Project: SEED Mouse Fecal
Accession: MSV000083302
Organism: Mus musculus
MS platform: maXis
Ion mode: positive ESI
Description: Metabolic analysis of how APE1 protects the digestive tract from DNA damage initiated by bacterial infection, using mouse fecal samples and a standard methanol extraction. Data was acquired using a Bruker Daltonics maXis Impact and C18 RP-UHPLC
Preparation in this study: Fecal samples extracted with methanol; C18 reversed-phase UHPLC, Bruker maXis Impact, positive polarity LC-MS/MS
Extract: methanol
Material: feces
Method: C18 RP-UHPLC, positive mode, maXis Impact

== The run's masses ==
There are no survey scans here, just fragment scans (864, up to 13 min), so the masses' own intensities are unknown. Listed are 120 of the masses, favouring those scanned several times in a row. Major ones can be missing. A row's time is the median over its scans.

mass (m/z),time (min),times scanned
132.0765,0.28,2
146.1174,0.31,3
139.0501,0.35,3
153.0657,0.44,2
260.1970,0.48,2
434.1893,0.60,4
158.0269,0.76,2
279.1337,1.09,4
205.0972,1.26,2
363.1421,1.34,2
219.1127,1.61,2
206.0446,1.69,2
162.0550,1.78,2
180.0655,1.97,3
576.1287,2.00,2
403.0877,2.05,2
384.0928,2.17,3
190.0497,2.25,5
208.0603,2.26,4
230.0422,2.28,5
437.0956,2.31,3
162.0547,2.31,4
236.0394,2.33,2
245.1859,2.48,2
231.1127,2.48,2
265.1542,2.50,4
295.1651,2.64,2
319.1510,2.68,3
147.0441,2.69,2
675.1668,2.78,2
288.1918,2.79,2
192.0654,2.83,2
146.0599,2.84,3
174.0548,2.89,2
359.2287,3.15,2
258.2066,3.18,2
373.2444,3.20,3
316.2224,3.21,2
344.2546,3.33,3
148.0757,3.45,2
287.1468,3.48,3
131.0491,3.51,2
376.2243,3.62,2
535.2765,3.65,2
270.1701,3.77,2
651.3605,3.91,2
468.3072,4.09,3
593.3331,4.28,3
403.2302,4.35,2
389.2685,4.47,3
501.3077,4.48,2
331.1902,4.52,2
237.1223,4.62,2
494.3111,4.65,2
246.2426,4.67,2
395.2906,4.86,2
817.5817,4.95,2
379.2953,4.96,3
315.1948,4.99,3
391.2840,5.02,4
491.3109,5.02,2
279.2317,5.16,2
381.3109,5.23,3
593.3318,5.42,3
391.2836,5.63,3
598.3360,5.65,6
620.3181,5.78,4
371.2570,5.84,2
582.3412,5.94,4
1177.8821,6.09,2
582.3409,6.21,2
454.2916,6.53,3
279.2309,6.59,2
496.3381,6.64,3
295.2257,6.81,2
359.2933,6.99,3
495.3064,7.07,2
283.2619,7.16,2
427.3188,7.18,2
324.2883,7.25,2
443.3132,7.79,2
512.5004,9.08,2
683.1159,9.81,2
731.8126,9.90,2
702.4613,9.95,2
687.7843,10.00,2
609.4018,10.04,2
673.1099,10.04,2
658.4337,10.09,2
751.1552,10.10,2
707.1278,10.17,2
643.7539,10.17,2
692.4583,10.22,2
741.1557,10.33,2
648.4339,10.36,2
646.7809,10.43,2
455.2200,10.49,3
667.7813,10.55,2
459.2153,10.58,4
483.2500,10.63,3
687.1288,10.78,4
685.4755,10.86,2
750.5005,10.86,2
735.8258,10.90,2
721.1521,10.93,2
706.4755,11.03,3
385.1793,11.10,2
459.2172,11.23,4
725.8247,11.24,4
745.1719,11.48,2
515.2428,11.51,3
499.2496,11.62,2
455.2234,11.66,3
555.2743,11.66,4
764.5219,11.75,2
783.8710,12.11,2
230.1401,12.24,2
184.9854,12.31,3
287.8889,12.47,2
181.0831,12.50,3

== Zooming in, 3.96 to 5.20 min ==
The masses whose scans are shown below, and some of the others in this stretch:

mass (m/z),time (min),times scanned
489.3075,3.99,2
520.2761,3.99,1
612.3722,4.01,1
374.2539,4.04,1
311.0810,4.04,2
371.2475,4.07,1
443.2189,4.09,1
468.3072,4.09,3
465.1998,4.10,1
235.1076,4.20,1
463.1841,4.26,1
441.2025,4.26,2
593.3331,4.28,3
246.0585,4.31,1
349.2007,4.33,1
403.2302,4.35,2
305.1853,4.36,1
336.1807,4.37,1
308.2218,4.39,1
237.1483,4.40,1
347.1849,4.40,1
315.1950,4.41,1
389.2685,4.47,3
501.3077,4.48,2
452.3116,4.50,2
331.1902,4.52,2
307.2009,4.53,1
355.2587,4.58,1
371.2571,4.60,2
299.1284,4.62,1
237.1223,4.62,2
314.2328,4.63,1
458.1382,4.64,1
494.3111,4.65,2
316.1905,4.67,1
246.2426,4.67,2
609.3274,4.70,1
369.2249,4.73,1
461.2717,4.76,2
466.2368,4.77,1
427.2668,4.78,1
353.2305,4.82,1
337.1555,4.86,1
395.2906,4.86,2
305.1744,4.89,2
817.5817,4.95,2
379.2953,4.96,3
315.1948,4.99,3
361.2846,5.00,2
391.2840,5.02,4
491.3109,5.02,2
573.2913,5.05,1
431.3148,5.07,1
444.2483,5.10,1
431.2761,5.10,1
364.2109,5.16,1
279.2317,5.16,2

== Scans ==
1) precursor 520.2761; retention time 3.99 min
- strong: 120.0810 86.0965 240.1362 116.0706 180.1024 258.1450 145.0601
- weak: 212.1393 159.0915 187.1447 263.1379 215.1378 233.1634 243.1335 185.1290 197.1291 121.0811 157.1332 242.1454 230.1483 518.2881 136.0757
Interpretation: Low-mass fragments fit 145.0601 C5H9N2O3+, 136.0757 C8H10NO+, 120.0810 C8H10N+, 116.0706 C5H10NO2+, 86.0965 C5H12N+. No confident formula. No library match.

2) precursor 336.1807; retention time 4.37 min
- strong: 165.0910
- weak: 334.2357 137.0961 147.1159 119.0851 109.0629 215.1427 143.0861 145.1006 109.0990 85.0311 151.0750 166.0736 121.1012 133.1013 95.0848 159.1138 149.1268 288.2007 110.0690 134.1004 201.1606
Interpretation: Best ion formula, uncertain: C18H26NO5+.
Peak assignments:
95.0848 C7H11+
119.0851 C9H11+
121.1012 C9H13+
133.1013 C10H13+
137.0961 C9H13O+ loss of C9H13NO4
143.0861 C11H11+ loss of C7H15NO5
145.1006 C11H13+ loss of C7H13NO5
147.1159 C11H15+ loss of C7H11NO5
151.0750 C9H11O2+ loss of C9H15NO3
165.0910 C10H13O2+ loss of C8H13NO3
215.1427 C15H19O+ loss of C3H7NO4

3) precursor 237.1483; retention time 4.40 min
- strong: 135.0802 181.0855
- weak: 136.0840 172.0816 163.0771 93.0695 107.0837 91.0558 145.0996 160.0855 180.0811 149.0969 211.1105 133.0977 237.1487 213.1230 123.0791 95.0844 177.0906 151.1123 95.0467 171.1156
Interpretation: C14H21O3+; most likely C14H20O3 as [M+H]+. No structure assigned.
Peak assignments:
93.0695 C7H9+ loss of C7H12O3
95.0844 C7H11+ loss of C7H10O3
123.0791 C8H11O+ loss of C6H10O2
135.0802 C9H11O+ loss of C5H10O2
151.1123 C10H15O+ loss of C4H6O2
171.1156 C13H15+
177.0906 C11H13O2+ loss of C3H8O
181.0855 C10H13O3+ loss of C4H8
237.1487 C14H21O3+ (precursor)

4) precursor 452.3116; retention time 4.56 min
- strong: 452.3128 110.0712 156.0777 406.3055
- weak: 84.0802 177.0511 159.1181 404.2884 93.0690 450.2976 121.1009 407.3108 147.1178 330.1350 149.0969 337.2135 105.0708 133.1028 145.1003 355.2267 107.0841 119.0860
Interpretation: C24H42N3O5+; most likely C24H41N3O5 as [M+H]+. No structure assigned. This scan alone may not settle the call.
Peak assignments:
84.0802 C5H10N+
93.0690 C7H9+
110.0712 C5H8N3+
119.0860 C9H11+
121.1009 C9H13+
145.1003 C11H13+
177.0511 C5H9N2O5+
355.2267 C23H31O3+
404.2884 C23H38N3O3+ loss of CH4O2
406.3055 C23H40N3O3+ loss of CH2O2
452.3128 C24H42N3O5+ (precursor)

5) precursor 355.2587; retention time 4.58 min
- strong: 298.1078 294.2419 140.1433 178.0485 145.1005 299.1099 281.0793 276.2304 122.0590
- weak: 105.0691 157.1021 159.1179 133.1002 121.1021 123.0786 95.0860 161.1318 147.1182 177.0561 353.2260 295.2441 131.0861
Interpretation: Low-mass fragments fit 161.1318 C12H17+, 145.1005 C11H13+, 140.1433 C9H18N+, 133.1002 C10H13+, 131.0861 C10H11+, 105.0691 C8H9+, 95.0860 C7H11+. No confident formula. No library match.

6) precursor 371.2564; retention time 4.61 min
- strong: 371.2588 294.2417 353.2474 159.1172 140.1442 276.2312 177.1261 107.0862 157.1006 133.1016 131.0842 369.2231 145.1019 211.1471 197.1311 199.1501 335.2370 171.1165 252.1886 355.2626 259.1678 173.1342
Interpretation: The ion is C24H35O3+. Class: Steroids and steroid derivatives.
Peak assignments:
107.0862 C8H11+
131.0842 C10H11+
133.1016 C10H13+
145.1019 C11H13+
157.1006 C12H13+
159.1172 C12H15+
171.1165 C13H15+
177.1261 C12H17O+ loss of C12H18O2
197.1311 C15H17+ loss of C9H18O3
211.1471 C16H19+ loss of C8H16O3
259.1678 C17H23O2+ loss of C7H12O
335.2370 C24H31O+ loss of 2 H2O
353.2474 C24H33O2+ loss of H2O
371.2588 C24H35O3+ (precursor)

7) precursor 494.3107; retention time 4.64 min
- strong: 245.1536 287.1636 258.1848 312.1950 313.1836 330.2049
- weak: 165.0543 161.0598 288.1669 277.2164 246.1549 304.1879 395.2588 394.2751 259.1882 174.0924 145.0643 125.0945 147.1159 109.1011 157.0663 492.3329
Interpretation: C27H44NO7+; most likely C27H43NO7 as [M+H]+. No structure assigned. This scan alone may not settle the call.
Peak assignments:
109.1011 C8H13+
145.0643 C10H9O+
147.1159 C11H15+
161.0598 C10H9O2+
165.0543 C9H9O3+
245.1536 C16H21O2+
258.1848 C17H24NO+
277.2164 C18H29O2+
287.1636 C18H23O3+
330.2049 C20H28NO3+ loss of C7H16O4
394.2751 C26H36NO2+
395.2588 C26H35O3+

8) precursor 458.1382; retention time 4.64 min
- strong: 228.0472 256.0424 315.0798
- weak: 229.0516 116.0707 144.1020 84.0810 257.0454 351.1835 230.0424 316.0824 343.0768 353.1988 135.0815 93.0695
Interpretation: Low-mass fragments fit 144.1020 C7H14NO2+, 116.0707 C5H10NO2+, 84.0810 C5H10N+. No confident formula. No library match.

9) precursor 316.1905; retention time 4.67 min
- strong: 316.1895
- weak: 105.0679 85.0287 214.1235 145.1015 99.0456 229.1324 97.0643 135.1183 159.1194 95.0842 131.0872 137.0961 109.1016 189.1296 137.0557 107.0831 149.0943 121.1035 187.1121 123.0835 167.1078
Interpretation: Best ion formula, uncertain: C19H26NO3+.

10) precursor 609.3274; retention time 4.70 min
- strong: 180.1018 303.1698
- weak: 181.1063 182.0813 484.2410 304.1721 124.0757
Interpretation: C33H45N4O7+; most likely C33H44N4O7 as [M+H]+. No structure assigned.
Peak assignments:
124.0757 C7H10NO+
180.1018 C10H14NO2+
182.0813 C9H12NO3+
303.1698 C17H23N2O3+
484.2410 C26H34N3O6+ loss of C7H11NO

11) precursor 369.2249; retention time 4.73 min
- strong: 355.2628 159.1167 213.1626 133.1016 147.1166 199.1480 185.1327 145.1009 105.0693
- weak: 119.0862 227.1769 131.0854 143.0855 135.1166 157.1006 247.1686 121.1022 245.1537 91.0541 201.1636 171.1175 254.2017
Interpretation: Low-mass fragments fit 171.1175 C13H15+, 159.1167 C12H15+, 157.1006 C12H13+, 147.1166 C11H15+, 145.1009 C11H13+, 143.0855 C11H11+, 135.1166 C10H15+, 133.1016 C10H13+, 131.0854 C10H11+, 119.0862 C9H11+, 105.0693 C8H9+, 91.0541 C7H7+. No confident formula. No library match.

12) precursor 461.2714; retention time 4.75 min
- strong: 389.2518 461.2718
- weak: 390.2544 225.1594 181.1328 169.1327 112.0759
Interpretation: C21H42NaO9+; most likely C21H42O9 as [M+Na]+. No structure assigned. This scan alone may not settle the call.
Ranked candidates for C21H42O9 [M+Na]+:
CCCCCCOCCOCCOCCOCCOCCOCCOCCC(=O)O: 29%
CC(O)COC(C)COC(C)COC(C)COC(C)COC(C)COCCC(=O)O: 6%
none of these: 65%

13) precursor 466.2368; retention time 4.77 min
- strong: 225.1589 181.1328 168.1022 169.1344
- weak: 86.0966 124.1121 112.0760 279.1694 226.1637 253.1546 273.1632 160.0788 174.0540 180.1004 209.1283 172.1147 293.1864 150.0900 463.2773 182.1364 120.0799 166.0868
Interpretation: C23H36N3O5S+; most likely C23H35N3O5S as [M+H]+. No structure assigned.
Peak assignments:
86.0966 C5H12N+
112.0760 C6H10NO+
120.0799 C8H10N+
124.1121 C8H14N+
150.0900 C9H12NO+
160.0788 C7H14NOS+
166.0868 C9H12NO2+
168.1022 C9H14NO2+
172.1147 C9H18NS+
174.0540 C10H8NO2+
180.1004 C10H14NO2+
181.1328 C10H17N2O+
209.1283 C11H17N2O2+
225.1589 C12H21N2O2+
253.1546 C13H21N2O3+
279.1694 C15H23N2O3+ loss of C8H13NO2S
293.1864 C16H25N2O3+ loss of C7H11NO2S

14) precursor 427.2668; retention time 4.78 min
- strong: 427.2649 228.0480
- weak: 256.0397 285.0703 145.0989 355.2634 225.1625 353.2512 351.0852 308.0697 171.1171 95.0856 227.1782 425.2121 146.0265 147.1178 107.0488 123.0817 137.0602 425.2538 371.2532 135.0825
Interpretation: Low-mass fragments fit 171.1171 C13H15+, 95.0856 C7H11+. No confident formula. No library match.

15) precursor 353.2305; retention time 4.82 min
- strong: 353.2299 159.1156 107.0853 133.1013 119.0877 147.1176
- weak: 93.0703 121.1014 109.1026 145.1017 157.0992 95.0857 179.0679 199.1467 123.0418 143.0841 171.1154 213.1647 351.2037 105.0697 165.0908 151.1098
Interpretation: The ion is C20H33O5+. This scan alone may not settle the call.
Peak assignments:
93.0703 C7H9+
95.0857 C7H11+
105.0697 C8H9+
107.0853 C8H11+
121.1014 C9H13+
133.1013 C10H13+
143.0841 C11H11+
145.1017 C11H13+
159.1156 C12H15+ loss of C8H18O5
165.0908 C10H13O2+ loss of C10H20O3
171.1154 C13H15+
353.2299 C20H33O5+ (precursor)

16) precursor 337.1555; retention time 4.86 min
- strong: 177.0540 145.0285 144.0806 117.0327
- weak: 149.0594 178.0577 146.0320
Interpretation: Likely COc1cc(C=CC(=O)NCCc2c[nH]c3ccccc23)ccc1O (C20H20N2O3, [M+H]+).
Peak assignments:
117.0327 C8H5O+
144.0806 C10H10N+ loss of C10H11NO3
145.0285 C9H5O2+ loss of C11H16N2O
149.0594 C9H9O2+ loss of C11H12N2O
177.0540 C10H9O3+ feruloyl acylium
Ranked candidates for C20H20N2O3 [M+H]+:
COc1cc(C=CC(=O)NCCc2c[nH]c3ccccc23)ccc1O: 73%
none of these: 27%

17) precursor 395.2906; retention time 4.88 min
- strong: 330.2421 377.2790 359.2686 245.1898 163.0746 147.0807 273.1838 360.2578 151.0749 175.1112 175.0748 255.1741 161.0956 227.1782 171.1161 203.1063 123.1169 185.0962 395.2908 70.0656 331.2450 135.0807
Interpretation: C22H39N2O4+; most likely C22H38N2O4 as [M+H]+. No structure assigned. This scan alone may not settle the call.
Peak assignments:
70.0656 C4H8N+
123.1169 C9H15+
135.0807 C9H11O+
147.0807 C10H11O+
151.0749 C9H11O2+
161.0956 C11H13O+
163.0746 C10H11O2+
171.1161 C13H15+
175.0748 C11H11O2+
175.1112 C12H15O+
185.0962 C13H13O+
203.1063 C13H15O2+
245.1898 C17H25O+ loss of C5H14N2O3
330.2421 C21H32NO2+
359.2686 C22H35N2O2+ loss of 2 H2O
377.2790 C22H37N2O3+ loss of H2O
395.2908 C22H39N2O4+ (precursor)

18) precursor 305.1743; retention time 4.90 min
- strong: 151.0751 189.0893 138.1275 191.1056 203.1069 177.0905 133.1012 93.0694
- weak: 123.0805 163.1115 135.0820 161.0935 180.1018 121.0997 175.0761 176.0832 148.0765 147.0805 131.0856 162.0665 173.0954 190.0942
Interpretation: C18H25O4+; most likely C18H24O4 as [M+H]+. No structure assigned.
Peak assignments:
93.0694 C7H9+
123.0805 C8H11O+ loss of C10H14O3
131.0856 C10H11+ loss of C8H14O4
133.1012 C10H13+ loss of C8H12O4
147.0805 C10H11O+ loss of C8H14O3
151.0751 C9H11O2+ loss of C9H14O2
162.0665 C10H10O2+•
163.1115 C11H15O+ loss of C7H10O3
173.0954 C12H13O+ loss of C6H12O3
175.0761 C11H11O2+ loss of C7H14O2
176.0832 C11H12O2+•
177.0905 C11H13O2+ loss of C7H12O2
189.0893 C12H13O2+ loss of C6H12O2
191.1056 C12H15O2+ loss of C6H10O2
203.1069 C13H15O2+ loss of C5H10O2
Ranked candidates for C18H24O4 [M+H]+:
CC(=CCCC1(C)CCc2cc(O)c(C)c(C)c2O1)C(=O)O (in silico): 17%
none of these: 83%

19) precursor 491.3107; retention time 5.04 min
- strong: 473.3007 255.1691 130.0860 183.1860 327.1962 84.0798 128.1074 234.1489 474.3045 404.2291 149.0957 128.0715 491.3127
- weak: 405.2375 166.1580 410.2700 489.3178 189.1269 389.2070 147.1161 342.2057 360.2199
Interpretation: C27H43N2O6+; most likely C27H42N2O6 as [M+H]+. No structure assigned.
Peak assignments:
84.0798 C5H10N+
128.1074 C7H14NO+
130.0860 C6H12NO2+
147.1161 C11H15+
149.0957 C10H13O+
166.1580 C11H20N+
183.1860 C11H23N2+
189.1269 C13H17O+
234.1489 C14H20NO2+
255.1691 C13H23N2O3+
327.1962 C21H27O3+ loss of C6H16N2O3
342.2057 C21H28NO3+ loss of C6H15NO3
360.2199 C24H28N2O+•
389.2070 C21H29N2O5+ loss of C6H14O
404.2291 C22H32N2O5+•
405.2375 C22H33N2O5+ loss of C5H10O
410.2700 C26H36NO3+
473.3007 C27H41N2O5+ loss of H2O
491.3127 C27H43N2O6+ (precursor)

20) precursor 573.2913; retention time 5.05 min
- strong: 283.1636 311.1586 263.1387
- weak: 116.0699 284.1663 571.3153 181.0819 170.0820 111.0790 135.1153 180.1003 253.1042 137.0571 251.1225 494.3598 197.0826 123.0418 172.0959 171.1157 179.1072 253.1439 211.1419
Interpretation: Low-mass fragments fit 116.0699 C5H10NO2+. No confident formula. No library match.

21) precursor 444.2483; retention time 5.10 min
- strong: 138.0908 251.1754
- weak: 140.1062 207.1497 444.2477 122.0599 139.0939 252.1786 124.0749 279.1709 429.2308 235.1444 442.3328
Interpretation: Candidate ion formulas, none certain: C24H34N3O5+, score 0.26. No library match.

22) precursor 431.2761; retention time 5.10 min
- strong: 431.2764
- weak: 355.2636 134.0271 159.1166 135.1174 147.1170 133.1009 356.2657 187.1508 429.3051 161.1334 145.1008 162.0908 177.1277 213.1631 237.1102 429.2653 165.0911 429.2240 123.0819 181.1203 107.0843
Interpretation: Best ion formula, uncertain: C24H40NaO5+.
Peak assignments:
107.0843 C8H11+
133.1009 C10H13+
135.1174 C10H15+
145.1008 C11H13+
147.1170 C11H15+
159.1166 C12H15+
165.0911 C10H13O2+
177.1277 C12H17O+
181.1203 C9H18NaO2+
213.1631 C16H21+
355.2636 C24H35O2+
431.2764 C24H40NaO5+ (precursor)

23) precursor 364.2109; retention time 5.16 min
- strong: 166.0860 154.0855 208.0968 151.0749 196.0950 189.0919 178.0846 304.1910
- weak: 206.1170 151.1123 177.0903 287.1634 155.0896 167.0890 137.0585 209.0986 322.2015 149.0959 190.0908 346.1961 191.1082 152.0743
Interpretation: C20H30NO5+; most likely C20H29NO5 as [M+H]+. No structure assigned.
Peak assignments:
137.0585 C8H9O2+
149.0959 C10H13O+
151.0749 C9H11O2+
151.1123 C10H15O+
154.0855 C8H12NO2+
166.0860 C9H12NO2+ loss of C11H18O3
177.0903 C11H13O2+ loss of C9H17NO3
178.0846 C10H12NO2+ loss of C10H18O3
196.0950 C10H14NO3+ loss of C10H16O2
206.1170 C12H16NO2+ loss of C8H14O3
208.0968 C11H14NO3+ loss of C9H16O2
287.1634 C18H23O3+ loss of C2H7NO2
304.1910 C18H26NO3+ loss of C2H4O2
322.2015 C18H28NO4+ loss of C2H2O

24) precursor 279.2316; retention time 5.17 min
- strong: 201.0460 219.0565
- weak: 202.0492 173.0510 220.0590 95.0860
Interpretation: The ion is C18H31O2+. This scan alone may not settle the call. Some main peaks are unassigned, so the spectrum may be mixed.

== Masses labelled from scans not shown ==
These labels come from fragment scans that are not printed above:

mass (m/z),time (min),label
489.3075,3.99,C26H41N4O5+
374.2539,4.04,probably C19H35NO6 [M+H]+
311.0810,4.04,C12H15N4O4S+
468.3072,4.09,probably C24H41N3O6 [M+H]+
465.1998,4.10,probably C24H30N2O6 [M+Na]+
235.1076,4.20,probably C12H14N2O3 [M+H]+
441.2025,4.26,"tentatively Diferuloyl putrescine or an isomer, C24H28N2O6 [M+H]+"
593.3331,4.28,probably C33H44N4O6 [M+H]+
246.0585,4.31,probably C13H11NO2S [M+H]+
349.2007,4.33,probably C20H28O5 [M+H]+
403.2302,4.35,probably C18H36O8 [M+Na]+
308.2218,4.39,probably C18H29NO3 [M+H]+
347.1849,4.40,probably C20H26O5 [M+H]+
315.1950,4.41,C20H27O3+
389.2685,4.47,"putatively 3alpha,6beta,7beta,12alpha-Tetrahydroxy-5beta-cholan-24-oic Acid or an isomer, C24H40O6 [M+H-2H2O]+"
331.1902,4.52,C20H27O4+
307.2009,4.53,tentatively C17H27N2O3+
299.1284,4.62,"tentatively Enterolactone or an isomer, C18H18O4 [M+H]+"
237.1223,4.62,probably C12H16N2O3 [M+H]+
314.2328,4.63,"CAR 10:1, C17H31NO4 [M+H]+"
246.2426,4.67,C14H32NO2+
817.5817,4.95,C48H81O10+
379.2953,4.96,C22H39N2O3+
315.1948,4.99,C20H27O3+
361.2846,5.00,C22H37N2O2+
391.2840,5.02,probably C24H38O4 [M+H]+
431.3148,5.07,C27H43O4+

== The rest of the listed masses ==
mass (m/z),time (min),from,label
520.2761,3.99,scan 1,unassigned
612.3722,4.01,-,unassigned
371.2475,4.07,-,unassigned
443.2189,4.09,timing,probably [M+H]+ of the molecule that gives 465.1998 (C24H30N2O6)
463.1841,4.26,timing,probably [M+Na]+ of the molecule that gives 441.2025 (tentatively Diferuloyl putrescine or an isomer)
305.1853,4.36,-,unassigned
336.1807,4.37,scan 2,tentatively C18H26NO5+
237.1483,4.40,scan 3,probably C14H20O3 [M+H]+
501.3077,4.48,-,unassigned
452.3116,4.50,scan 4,probably C24H41N3O5 [M+H]+
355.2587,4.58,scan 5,unassigned
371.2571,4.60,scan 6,C24H35O3+
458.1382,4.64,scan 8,unassigned
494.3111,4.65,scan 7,probably C27H43NO7 [M+H]+
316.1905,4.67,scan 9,tentatively C19H26NO3+
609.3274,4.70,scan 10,probably C33H44N4O7 [M+H]+
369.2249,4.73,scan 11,unassigned
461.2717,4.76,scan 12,probably C21H42O9 [M+Na]+
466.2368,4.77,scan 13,probably C23H35N3O5S [M+H]+
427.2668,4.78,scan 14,unassigned
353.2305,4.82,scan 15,probably C20H33O5+
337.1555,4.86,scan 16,"likely COc1cc(C=CC(=O)NCCc2c[nH]c3ccccc23)ccc1O, C20H20N2O3 [M+H]+"
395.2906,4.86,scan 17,probably C22H38N2O4 [M+H]+
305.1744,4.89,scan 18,probably C18H24O4 [M+H]+
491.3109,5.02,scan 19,probably C27H42N2O6 [M+H]+
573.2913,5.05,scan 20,unassigned
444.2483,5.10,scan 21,unassigned
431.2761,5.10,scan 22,tentatively C24H40NaO5+
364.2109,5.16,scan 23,probably C20H29NO5 [M+H]+
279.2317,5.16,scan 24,probably C18H31O2+ (the spectrum may be mixed)

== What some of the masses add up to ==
- At 4.10 min, 2 masses probably come from one molecule, C24H30N2O6: 465.1998 [M+Na]+ and 443.2189 [M+H]+.
- At 4.26 min, 2 masses probably come from one molecule, tentatively Diferuloyl putrescine or an isomer (C24H28N2O6): 441.2025 [M+H]+ and 463.1841 [M+Na]+.